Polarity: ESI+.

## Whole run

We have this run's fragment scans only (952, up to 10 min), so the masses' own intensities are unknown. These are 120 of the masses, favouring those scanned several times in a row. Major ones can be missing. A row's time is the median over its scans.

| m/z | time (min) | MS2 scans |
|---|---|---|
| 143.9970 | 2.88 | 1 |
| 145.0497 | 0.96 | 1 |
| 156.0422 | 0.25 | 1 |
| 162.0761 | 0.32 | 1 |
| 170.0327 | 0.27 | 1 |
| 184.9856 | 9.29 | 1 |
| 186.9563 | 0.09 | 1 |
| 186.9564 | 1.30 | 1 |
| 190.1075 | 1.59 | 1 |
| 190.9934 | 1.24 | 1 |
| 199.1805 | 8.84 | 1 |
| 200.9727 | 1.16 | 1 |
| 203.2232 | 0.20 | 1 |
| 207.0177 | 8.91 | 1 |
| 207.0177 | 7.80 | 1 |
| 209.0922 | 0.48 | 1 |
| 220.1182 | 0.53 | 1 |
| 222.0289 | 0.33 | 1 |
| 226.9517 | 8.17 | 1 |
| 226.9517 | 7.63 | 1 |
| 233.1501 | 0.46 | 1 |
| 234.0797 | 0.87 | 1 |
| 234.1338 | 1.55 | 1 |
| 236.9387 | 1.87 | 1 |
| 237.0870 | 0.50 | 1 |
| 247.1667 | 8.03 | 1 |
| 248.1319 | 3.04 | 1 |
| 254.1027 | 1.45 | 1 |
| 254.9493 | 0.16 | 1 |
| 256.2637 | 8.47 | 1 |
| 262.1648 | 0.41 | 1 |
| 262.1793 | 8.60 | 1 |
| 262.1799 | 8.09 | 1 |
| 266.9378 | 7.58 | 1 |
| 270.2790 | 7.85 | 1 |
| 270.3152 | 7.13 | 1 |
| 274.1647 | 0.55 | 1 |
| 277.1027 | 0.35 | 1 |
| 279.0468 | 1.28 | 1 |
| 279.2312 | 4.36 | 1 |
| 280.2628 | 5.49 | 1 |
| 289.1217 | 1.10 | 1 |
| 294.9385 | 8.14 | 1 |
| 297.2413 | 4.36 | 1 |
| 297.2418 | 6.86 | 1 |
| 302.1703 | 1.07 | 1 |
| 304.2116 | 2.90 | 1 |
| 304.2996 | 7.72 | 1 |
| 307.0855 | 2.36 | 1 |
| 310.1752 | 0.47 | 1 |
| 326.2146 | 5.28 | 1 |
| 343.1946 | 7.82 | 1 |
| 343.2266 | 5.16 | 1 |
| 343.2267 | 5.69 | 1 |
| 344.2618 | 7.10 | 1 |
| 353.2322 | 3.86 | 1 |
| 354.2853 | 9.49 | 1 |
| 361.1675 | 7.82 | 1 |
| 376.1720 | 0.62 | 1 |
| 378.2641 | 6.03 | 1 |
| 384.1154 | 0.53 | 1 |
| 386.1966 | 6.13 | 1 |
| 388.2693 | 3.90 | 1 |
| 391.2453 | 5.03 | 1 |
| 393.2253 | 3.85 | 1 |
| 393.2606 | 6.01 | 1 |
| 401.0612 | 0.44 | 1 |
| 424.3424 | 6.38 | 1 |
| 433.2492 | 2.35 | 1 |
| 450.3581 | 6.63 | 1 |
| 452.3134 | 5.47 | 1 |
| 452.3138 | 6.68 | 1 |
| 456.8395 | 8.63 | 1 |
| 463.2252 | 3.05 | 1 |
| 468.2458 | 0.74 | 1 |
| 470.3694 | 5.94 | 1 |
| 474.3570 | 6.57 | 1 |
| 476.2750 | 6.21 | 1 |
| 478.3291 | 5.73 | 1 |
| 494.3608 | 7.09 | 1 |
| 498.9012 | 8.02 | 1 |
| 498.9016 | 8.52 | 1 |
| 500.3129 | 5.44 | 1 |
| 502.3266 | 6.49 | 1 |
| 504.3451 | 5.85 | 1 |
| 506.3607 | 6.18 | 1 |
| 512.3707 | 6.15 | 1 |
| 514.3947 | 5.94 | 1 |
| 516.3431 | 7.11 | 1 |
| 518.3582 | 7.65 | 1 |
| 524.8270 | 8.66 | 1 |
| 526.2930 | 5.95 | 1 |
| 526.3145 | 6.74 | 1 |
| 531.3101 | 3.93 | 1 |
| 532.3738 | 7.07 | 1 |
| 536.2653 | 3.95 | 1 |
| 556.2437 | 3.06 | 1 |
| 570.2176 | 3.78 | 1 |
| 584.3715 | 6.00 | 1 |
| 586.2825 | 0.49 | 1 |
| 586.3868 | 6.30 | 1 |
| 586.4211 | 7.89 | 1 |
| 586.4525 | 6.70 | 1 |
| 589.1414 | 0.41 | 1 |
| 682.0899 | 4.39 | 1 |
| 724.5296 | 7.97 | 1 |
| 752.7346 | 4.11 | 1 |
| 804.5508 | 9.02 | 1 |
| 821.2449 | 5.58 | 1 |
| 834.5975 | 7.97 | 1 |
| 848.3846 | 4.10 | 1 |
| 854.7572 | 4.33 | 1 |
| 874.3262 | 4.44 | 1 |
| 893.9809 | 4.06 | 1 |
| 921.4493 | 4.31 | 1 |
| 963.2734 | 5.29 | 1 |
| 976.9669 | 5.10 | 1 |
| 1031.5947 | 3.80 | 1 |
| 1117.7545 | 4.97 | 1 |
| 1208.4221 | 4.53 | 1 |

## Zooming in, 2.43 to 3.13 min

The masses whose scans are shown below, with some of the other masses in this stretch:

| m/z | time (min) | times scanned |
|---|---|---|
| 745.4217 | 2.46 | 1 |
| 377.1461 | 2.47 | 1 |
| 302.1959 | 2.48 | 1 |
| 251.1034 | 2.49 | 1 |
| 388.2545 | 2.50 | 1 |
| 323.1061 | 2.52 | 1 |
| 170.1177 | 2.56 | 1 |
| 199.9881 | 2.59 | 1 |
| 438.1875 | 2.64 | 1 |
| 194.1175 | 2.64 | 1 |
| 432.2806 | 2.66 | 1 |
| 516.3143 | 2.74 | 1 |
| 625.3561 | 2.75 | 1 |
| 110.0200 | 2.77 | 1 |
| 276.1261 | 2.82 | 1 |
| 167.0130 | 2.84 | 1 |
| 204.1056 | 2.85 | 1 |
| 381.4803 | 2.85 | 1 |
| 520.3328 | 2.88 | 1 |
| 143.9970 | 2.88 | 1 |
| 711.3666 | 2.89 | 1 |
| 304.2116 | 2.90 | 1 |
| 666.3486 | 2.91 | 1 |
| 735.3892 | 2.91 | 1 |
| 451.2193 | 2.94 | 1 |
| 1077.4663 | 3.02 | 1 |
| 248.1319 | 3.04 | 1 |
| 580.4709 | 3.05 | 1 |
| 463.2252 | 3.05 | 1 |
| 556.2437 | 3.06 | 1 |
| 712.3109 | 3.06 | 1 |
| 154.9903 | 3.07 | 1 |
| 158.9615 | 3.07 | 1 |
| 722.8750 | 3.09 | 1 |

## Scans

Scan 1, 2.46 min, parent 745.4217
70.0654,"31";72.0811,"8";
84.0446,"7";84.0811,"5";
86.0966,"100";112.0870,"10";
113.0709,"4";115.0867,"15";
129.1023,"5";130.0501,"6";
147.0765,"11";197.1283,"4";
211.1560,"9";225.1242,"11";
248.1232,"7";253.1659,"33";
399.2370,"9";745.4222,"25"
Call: Ion formula probably C31H57N10O11+.
Fragment ions:
- m/z 745.4222 precursor
- m/z 225.1242 C11H17N2O3+
- m/z 211.1560 C10H19N4O+
- m/z 147.0765 C5H11N2O3+
- m/z 130.0501 C5H8NO3+
- m/z 129.1023 C6H13N2O+
- m/z 115.0867 C5H11N2O+
- m/z 112.0870 C5H10N3+
- m/z 86.0966 C5H12N+
- m/z 84.0811 C5H10N+
- m/z 84.0446 C4H6NO+
- m/z 72.0811 C4H10N+
- m/z 70.0654 C4H8N+

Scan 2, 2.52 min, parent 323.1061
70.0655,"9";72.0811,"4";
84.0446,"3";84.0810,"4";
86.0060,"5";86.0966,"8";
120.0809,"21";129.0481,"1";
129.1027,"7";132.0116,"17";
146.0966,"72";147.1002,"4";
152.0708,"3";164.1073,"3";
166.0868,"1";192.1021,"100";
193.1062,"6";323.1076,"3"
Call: Formula candidates: C15H19N2O4S+ 0.75. If right, neutral C15H18N2O4S, [M+H]+. Assuming C15H19N2O4S+: peaks explained: 192.1021 C11H14NO2+, 146.0966 C10H12N+, 132.0116 C4H6NO2S+, 129.1027 C6H13N2O+, 120.0809 C8H10N+, 86.0966 C5H12N+, 86.0060 C3H4NS+, 72.0811 C4H10N+, 70.0655 C4H8N+.

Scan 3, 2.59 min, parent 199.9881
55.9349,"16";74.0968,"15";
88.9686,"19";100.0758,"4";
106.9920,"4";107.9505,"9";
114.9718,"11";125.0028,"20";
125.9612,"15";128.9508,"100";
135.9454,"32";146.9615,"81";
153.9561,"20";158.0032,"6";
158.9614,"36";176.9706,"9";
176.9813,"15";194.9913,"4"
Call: Likely inorganic or metal-containing ion.

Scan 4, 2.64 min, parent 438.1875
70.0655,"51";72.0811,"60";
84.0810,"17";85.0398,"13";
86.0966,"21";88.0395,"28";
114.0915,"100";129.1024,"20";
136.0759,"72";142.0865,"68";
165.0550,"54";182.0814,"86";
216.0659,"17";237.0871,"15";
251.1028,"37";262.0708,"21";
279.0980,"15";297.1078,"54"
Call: Likely formula C20H27N3O8 ([M+H]+, ion C20H28N3O8+).
Ranked candidates for C20H27N3O8 [M+H]+:
- CC(=O)NC(C(=O)NC(CC(=O)O)C(=O)NC(Cc1ccc(O)cc1)C(=O)O)C(C)C (in silico), p=0.22
- not listed, p=0.78
Fragment ions:
- m/z 297.1078 C13H17N2O6+ loss of C7H11NO2
- m/z 279.0980 C13H15N2O5+ loss of C7H13NO3
- m/z 262.0708 C13H12NO5+ loss of C7H16N2O3
- m/z 251.1028 C12H15N2O4+ loss of C8H13NO4
- m/z 237.0871 C11H13N2O4+
- m/z 216.0659 C12H10NO3+
- m/z 182.0814 C9H12NO3+
- m/z 165.0550 C9H9O3+
- m/z 142.0865 C7H12NO2+
- m/z 136.0759 C8H10NO+
- m/z 129.1024 C6H13N2O+
- m/z 114.0915 C6H12NO+
- m/z 88.0395 C3H6NO2+
- m/z 86.0966 C5H12N+
- m/z 85.0398 C3H5N2O+
- m/z 84.0810 C5H10N+
- m/z 72.0811 C4H10N+
- m/z 70.0655 C4H8N+

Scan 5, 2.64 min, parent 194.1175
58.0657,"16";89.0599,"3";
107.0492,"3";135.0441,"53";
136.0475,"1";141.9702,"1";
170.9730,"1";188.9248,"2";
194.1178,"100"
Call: [M]+ of C11H16NO2; best candidate, uncertain: (4-carboxyphenyl)methyl-trimethylazanium, C[N+](C)(C)Cc1ccc(C(=O)O)cc1.
Ranked candidates for C11H16NO2 [M]+:
- (4-carboxyphenyl)methyl-trimethylazanium, C[N+](C)(C)Cc1ccc(C(=O)O)cc1, p=0.58
- (3-carboxyphenyl)methyl-trimethylazanium, C[N+](C)(C)Cc1cccc(C(=O)O)c1, p=0.06
- not listed, p=0.36
Fragment ions:
- m/z 194.1178 precursor
- m/z 135.0441 C8H7O2+ loss of C3H9N
- m/z 107.0492 C7H7O+ loss of C4H9NO
- m/z 58.0657 C3H8N+ loss of C8H8O2

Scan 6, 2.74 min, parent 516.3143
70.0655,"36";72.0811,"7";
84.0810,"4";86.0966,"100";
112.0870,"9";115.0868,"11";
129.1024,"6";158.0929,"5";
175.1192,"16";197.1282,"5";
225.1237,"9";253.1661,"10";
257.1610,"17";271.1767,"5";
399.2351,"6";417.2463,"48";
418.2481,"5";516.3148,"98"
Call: Likely formula C22H41N7O7 ([M+H]+, ion C22H42N7O7+).
Fragment ions:
- m/z 516.3148 precursor
- m/z 417.2463 C17H33N6O6+ loss of C5H9NO
- m/z 399.2351 C17H31N6O5+ loss of C5H11NO2
- m/z 271.1767 C12H23N4O3+
- m/z 257.1610 C11H21N4O3+
- m/z 253.1661 C12H21N4O2+
- m/z 225.1237 C11H17N2O3+
- m/z 197.1282 C10H17N2O2+
- m/z 175.1192 C6H15N4O2+
- m/z 158.0929 C6H12N3O2+
- m/z 129.1024 C6H13N2O+
- m/z 115.0868 C5H11N2O+
- m/z 112.0870 C5H10N3+
- m/z 86.0966 C5H12N+
- m/z 84.0810 C5H10N+
- m/z 72.0811 C4H10N+
- m/z 70.0655 C4H8N+

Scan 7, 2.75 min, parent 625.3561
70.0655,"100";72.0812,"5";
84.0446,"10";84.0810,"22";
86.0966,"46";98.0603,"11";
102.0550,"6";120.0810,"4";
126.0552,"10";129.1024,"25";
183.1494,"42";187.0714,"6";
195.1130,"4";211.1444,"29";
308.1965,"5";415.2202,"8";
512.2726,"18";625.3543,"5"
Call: Likely formula C29H48N6O9 ([M+H]+, ion C29H49N6O9+). Class: Polypeptides.
Fragment ions:
- m/z 625.3543 precursor
- m/z 512.2726 C23H38N5O8+ loss of C6H11NO
- m/z 415.2202 C18H31N4O7+
- m/z 308.1965 C16H26N3O3+
- m/z 211.1444 C11H19N2O2+
- m/z 195.1130 C10H15N2O2+
- m/z 187.0714 C7H11N2O4+
- m/z 183.1494 C10H19N2O+
- m/z 129.1024 C6H13N2O+
- m/z 126.0552 C6H8NO2+
- m/z 120.0810 C8H10N+
- m/z 102.0550 C4H8NO2+
- m/z 98.0603 C5H8NO+
- m/z 86.0966 C5H12N+
- m/z 84.0810 C5H10N+
- m/z 84.0446 C4H6NO+
- m/z 72.0812 C4H10N+
- m/z 70.0655 C4H8N+

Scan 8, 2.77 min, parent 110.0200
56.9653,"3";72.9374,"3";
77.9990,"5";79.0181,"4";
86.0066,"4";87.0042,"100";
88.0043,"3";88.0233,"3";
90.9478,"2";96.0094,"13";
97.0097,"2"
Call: Likely inorganic or metal-containing ion.

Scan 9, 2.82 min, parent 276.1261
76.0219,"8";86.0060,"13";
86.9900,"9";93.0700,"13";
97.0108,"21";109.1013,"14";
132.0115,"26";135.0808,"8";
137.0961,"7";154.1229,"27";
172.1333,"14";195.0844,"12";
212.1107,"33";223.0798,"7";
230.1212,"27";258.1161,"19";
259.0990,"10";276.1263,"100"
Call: [M+H]+ of C12H21NO4S; best candidate, uncertain: 2-(7-carboxyheptyl)-1,3-thiazolidine-4-carboxylic acid, O=C(O)CCCCCCCC1NC(C(=O)O)CS1.
Ranked candidates for C12H21NO4S [M+H]+:
- 2-(7-carboxyheptyl)-1,3-thiazolidine-4-carboxylic acid, O=C(O)CCCCCCCC1NC(C(=O)O)CS1, p=0.68
- not listed, p=0.32
Fragment ions:
- m/z 276.1263 precursor
- m/z 259.0990 C12H19O4S+ loss of NH3
- m/z 258.1161 C12H20NO3S+ loss of H2O
- m/z 230.1212 C11H20NO2S+ loss of CH2O2
- m/z 223.0798 C12H15O2S+ loss of 2 H2O + NH3
- m/z 212.1107 C11H18NOS+ loss of CH2O2 + H2O
- m/z 195.0844 C11H15OS+
- m/z 172.1333 C9H18NO2+ loss of C3H4O2S
- m/z 154.1229 C9H16NO+ loss of C3H6O3S
- m/z 137.0961 C9H13O+ loss of C3H9NO3S
- m/z 135.0808 C9H11O+
- m/z 132.0115 C4H6NO2S+ loss of C8H16O2
- m/z 109.1013 C8H13+ loss of C4H9NO4S
- m/z 97.0108 C5H5S+ loss of C7H17NO4
- m/z 93.0700 C7H9+ loss of C5H13NO4S
- m/z 86.9900 C3H3OS+ loss of C9H19NO3
- m/z 86.0060 C3H4NS+ loss of C9H18O4
- m/z 76.0219 C2H6NS+

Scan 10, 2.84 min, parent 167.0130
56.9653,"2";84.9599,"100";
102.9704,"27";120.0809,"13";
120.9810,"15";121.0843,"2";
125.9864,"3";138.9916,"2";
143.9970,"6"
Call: Reads as calcium adduct ion (CaC5H7N2O2+).

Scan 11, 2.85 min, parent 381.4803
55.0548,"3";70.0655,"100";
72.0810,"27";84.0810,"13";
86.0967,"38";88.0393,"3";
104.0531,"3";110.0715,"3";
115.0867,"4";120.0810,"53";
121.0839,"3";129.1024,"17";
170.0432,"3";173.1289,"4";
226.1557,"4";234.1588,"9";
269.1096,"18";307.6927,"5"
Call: By mass alone: 129.1024 C6H13N2O+, 120.0810 C8H10N+, 86.0967 C5H12N+, 84.0810 C5H10N+, 72.0810 C4H10N+, 70.0655 C4H8N+. Commonly read as 120.0810 (phenylalanine immonium), 86.0967 (leucine or isoleucine immonium), 70.0655 (proline immonium), though other structures fit.

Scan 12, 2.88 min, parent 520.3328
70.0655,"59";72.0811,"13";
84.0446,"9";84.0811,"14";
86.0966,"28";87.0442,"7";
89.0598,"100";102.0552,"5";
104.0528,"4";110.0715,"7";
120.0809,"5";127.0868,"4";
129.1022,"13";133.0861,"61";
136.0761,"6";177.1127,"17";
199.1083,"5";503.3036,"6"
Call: Ion formula probably C22H50NO12+.
Fragment ions:
- m/z 177.1127 C8H17O4+
- m/z 133.0861 C6H13O3+
- m/z 89.0598 C4H9O2+
- m/z 87.0442 C4H7O2+

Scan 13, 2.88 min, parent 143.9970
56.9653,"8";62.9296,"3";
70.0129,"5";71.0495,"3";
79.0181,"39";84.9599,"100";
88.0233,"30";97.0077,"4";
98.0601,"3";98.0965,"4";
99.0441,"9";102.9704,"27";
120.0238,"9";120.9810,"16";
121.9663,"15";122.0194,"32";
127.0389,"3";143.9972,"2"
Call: Likely inorganic or metal-containing ion. This scan alone may not settle the call.

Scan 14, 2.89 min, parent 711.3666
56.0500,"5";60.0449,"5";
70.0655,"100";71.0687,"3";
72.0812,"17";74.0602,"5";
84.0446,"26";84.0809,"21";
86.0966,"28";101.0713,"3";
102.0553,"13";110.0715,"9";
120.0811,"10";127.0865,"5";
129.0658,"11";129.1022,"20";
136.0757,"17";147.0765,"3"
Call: By mass alone: 136.0757 C8H10NO+, 129.1022 C6H13N2O+, 129.0658 C5H9N2O2+, 120.0811 C8H10N+, 110.0715 C5H8N3+, 102.0553 C4H8NO2+, 86.0966 C5H12N+, 84.0809 C5H10N+, 84.0446 C4H6NO+, 72.0812 C4H10N+, 70.0655 C4H8N+, 60.0449 C2H6NO+, 56.0500 C3H6N+. Commonly read as 136.0757 (tyrosine immonium), 86.0966 (leucine or isoleucine immonium), 84.0809 (lysine or pipecolate immonium), though other structures fit.

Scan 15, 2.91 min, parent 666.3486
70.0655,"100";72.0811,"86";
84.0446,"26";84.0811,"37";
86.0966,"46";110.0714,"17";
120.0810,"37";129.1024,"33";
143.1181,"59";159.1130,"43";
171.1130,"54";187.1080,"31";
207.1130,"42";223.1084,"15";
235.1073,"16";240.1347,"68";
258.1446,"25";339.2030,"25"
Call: Ion formula probably C27H52N7O10S+. This ion alone may not settle the call.
Fragment ions:
- m/z 258.1446 C11H20N3O4+
- m/z 240.1347 C11H18N3O3+
- m/z 235.1073 C12H15N2O3+
- m/z 223.1084 C11H15N2O3+
- m/z 207.1130 C11H15N2O2+
- m/z 187.1080 C8H15N2O3+
- m/z 171.1130 C8H15N2O2+
- m/z 159.1130 C7H15N2O2+
- m/z 143.1181 C7H15N2O+
- m/z 129.1024 C6H13N2O+
- m/z 120.0810 C8H10N+
- m/z 110.0714 C5H8N3+
- m/z 86.0966 C5H12N+
- m/z 84.0811 C5H10N+
- m/z 84.0446 C4H6NO+
- m/z 72.0811 C4H10N+
- m/z 70.0655 C4H8N+

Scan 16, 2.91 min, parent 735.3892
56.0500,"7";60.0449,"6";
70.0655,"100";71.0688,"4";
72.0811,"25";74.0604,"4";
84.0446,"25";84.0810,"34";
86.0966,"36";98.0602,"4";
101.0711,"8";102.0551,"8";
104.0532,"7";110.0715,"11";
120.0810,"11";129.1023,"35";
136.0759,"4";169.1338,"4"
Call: By mass alone: 129.1023 C6H13N2O+, 120.0810 C8H10N+, 110.0715 C5H8N3+, 102.0551 C4H8NO2+, 101.0711 C4H9N2O+, 86.0966 C5H12N+, 84.0810 C5H10N+, 84.0446 C4H6NO+, 72.0811 C4H10N+, 70.0655 C4H8N+, 60.0449 C2H6NO+, 56.0500 C3H6N+. Commonly read as 86.0966 (leucine or isoleucine immonium), 84.0810 (lysine or pipecolate immonium), 84.0446 (glutamate or glutamine fragment), though other structures fit.

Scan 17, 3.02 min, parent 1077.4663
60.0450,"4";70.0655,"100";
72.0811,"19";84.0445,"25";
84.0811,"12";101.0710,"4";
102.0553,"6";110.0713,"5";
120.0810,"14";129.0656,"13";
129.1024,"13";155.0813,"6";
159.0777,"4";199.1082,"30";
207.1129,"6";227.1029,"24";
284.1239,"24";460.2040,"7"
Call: By mass alone: 129.1024 C6H13N2O+, 129.0656 C5H9N2O2+, 120.0810 C8H10N+, 102.0553 C4H8NO2+, 84.0811 C5H10N+, 84.0445 C4H6NO+, 72.0811 C4H10N+, 70.0655 C4H8N+. Commonly read as 84.0445 (glutamate or glutamine fragment), 70.0655 (proline immonium), though other structures fit.

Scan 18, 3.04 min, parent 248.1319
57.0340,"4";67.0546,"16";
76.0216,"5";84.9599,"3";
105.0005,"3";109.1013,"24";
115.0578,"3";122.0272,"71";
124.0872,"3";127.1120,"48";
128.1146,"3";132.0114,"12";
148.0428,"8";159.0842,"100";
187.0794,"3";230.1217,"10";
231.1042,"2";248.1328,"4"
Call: Likely formula C11H21NO3S ([M+H]+, ion C11H22NO3S+).
Ranked candidates for C11H21NO3S [M+H]+:
- CCCCCC(=O)CCSCC(N)C(=O)O (in silico), p=0.10
- not listed, p=0.90
Fragment ions:
- m/z 248.1328 precursor
- m/z 230.1217 C11H20NO2S+ loss of H2O
- m/z 159.0842 C8H15OS+ loss of C3H7NO2
- m/z 148.0428 C5H10NO2S+ loss of C6H12O
- m/z 132.0114 C4H6NO2S+ loss of C7H16O
- m/z 127.1120 C8H15O+ loss of C3H7NO2S
- m/z 122.0272 C3H8NO2S+ loss of C8H14O
- m/z 109.1013 C8H13+ loss of C3H9NO3S
- m/z 76.0216 C2H6NS+ loss of C9H16O3
- m/z 67.0546 C5H7+ loss of C6H15NO3S

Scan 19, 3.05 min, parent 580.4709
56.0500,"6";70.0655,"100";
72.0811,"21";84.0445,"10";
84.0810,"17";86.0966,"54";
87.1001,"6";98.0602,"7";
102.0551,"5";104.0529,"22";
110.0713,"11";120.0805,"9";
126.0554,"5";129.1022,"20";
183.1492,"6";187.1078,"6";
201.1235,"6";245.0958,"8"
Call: By mass alone: 129.1022 C6H13N2O+, 126.0554 C6H8NO2+, 120.0805 C8H10N+, 110.0713 C5H8N3+, 102.0551 C4H8NO2+, 98.0602 C5H8NO+, 86.0966 C5H12N+, 84.0810 C5H10N+, 84.0445 C4H6NO+, 72.0811 C4H10N+, 70.0655 C4H8N+, 56.0500 C3H6N+. Commonly read as 86.0966 (leucine or isoleucine immonium), 84.0810 (lysine or pipecolate immonium), 70.0655 (proline immonium), though other structures fit.

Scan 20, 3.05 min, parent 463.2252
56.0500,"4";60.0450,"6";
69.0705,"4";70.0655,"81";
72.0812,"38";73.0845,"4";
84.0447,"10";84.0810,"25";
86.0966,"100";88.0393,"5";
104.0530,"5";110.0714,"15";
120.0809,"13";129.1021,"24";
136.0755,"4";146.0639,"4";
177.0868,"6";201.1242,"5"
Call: Formula candidates: C24H35N2O5S+ 0.17. By mass alone: 120.0809 C8H10N+, 110.0714 C5H8N3+, 88.0393 C3H6NO2+, 86.0966 C5H12N+, 84.0810 C5H10N+, 84.0447 C4H6NO+, 72.0812 C4H10N+, 70.0655 C4H8N+, 60.0450 C2H6NO+. Commonly read as 110.0714 (histidine immonium), 86.0966 (leucine or isoleucine immonium), 84.0810 (lysine or pipecolate immonium), though other structures fit.

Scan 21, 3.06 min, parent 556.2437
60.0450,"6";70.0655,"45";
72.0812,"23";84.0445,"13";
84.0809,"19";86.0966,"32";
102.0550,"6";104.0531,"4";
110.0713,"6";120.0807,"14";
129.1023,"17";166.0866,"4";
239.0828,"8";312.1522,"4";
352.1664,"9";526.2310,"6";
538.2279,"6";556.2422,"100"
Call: Formula candidates: C32H34N3O6+ 0.11. By mass alone: 129.1023 C6H13N2O+, 120.0807 C8H10N+, 110.0713 C5H8N3+, 102.0550 C4H8NO2+, 86.0966 C5H12N+, 84.0809 C5H10N+, 84.0445 C4H6NO+, 72.0812 C4H10N+, 70.0655 C4H8N+, 60.0450 C2H6NO+. Commonly read as 120.0807 (phenylalanine immonium), 86.0966 (leucine or isoleucine immonium), 84.0809 (lysine or pipecolate immonium), though other structures fit.

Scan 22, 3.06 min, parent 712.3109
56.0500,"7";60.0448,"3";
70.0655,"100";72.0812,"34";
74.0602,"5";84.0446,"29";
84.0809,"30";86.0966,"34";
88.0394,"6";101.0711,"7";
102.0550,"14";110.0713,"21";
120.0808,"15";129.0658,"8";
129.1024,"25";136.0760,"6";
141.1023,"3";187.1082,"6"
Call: By mass alone: 136.0760 C8H10NO+, 129.1024 C6H13N2O+, 129.0658 C5H9N2O2+, 120.0808 C8H10N+, 110.0713 C5H8N3+, 102.0550 C4H8NO2+, 101.0711 C4H9N2O+, 88.0394 C3H6NO2+, 86.0966 C5H12N+, 84.0809 C5H10N+, 84.0446 C4H6NO+, 74.0602 C3H8NO+, 72.0812 C4H10N+, 70.0655 C4H8N+, 56.0500 C3H6N+. Commonly read as 120.0808 (phenylalanine immonium), 110.0713 (histidine immonium), 86.0966 (leucine or isoleucine immonium), though other structures fit.

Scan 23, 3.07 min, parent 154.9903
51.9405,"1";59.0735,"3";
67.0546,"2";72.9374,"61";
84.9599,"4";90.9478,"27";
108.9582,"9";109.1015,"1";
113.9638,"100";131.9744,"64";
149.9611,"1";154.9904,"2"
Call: Likely inorganic or metal-containing ion.

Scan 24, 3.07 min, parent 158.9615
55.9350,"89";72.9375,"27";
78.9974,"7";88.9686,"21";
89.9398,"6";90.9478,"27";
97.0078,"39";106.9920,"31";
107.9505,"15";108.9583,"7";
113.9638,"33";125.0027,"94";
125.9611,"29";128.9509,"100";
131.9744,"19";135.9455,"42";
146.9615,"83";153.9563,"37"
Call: Likely salt cluster ion.

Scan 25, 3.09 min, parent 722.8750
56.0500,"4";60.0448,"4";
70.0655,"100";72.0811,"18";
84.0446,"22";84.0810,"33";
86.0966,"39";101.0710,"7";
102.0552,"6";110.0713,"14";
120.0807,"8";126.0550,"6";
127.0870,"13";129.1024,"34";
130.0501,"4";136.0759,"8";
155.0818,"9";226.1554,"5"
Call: By mass alone: 155.0818 C7H11N2O2+, 136.0759 C8H10NO+, 129.1024 C6H13N2O+, 127.0870 C6H11N2O+, 126.0550 C6H8NO2+, 120.0807 C8H10N+, 110.0713 C5H8N3+, 102.0552 C4H8NO2+, 101.0710 C4H9N2O+, 86.0966 C5H12N+, 84.0810 C5H10N+, 84.0446 C4H6NO+, 72.0811 C4H10N+, 70.0655 C4H8N+. Commonly read as 86.0966 (leucine or isoleucine immonium), 84.0810 (lysine or pipecolate immonium), 84.0446 (glutamate or glutamine fragment), though other structures fit.

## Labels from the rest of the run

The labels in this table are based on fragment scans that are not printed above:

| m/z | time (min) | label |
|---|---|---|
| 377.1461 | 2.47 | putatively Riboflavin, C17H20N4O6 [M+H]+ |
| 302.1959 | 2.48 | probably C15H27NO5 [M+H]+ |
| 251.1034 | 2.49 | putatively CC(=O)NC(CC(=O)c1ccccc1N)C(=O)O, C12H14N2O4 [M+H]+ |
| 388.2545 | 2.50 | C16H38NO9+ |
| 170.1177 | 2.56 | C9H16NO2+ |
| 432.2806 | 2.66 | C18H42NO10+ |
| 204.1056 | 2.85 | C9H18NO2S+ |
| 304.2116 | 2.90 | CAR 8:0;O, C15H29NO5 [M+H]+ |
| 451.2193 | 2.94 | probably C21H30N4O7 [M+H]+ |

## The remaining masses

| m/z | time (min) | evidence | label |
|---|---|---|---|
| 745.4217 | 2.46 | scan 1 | tentatively C31H57N10O11+ |
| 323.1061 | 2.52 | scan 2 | unknown |
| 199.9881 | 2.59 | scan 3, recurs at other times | probably an inorganic or metal-containing ion (perhaps background, or a peak's tail) |
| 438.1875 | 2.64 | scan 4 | probably C20H27N3O8 [M+H]+ |
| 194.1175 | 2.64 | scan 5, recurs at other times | tentatively (4-carboxyphenyl)methyl-trimethylazanium, C11H16NO2 [M]+, usually a lab contaminant (perhaps background, or a peak's tail) |
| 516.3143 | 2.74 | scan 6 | probably C22H41N7O7 [M+H]+ |
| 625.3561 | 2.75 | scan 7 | probably C29H48N6O9 [M+H]+ |
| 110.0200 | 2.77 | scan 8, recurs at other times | probably an inorganic or metal-containing ion (perhaps background, or a peak's tail) |
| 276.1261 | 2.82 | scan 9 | tentatively 2-(7-carboxyheptyl)-1,3-thiazolidine-4-carboxylic acid, C12H21NO4S [M+H]+ |
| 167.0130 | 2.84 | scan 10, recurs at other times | probably a calcium adduct ion (perhaps background, or a peak's tail) |
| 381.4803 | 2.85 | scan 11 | unknown |
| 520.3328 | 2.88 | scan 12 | tentatively C22H50NO12+ |
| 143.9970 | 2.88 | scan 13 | probably an inorganic or metal-containing ion |
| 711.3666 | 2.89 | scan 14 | unknown |
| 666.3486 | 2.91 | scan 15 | tentatively C27H52N7O10S+ |
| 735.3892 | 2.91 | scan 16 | unknown |
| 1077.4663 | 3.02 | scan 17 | unknown |
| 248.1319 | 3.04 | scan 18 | probably C11H21NO3S [M+H]+ |
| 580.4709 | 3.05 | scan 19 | unknown |
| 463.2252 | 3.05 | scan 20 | unknown |
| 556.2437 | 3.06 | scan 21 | unknown |
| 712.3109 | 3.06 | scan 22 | unknown |
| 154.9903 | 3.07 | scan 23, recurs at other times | probably an inorganic or metal-containing ion (perhaps background, or a peak's tail) |
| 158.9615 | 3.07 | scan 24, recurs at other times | probably a salt cluster ion (perhaps background, or a peak's tail) |
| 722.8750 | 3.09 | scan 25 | unknown |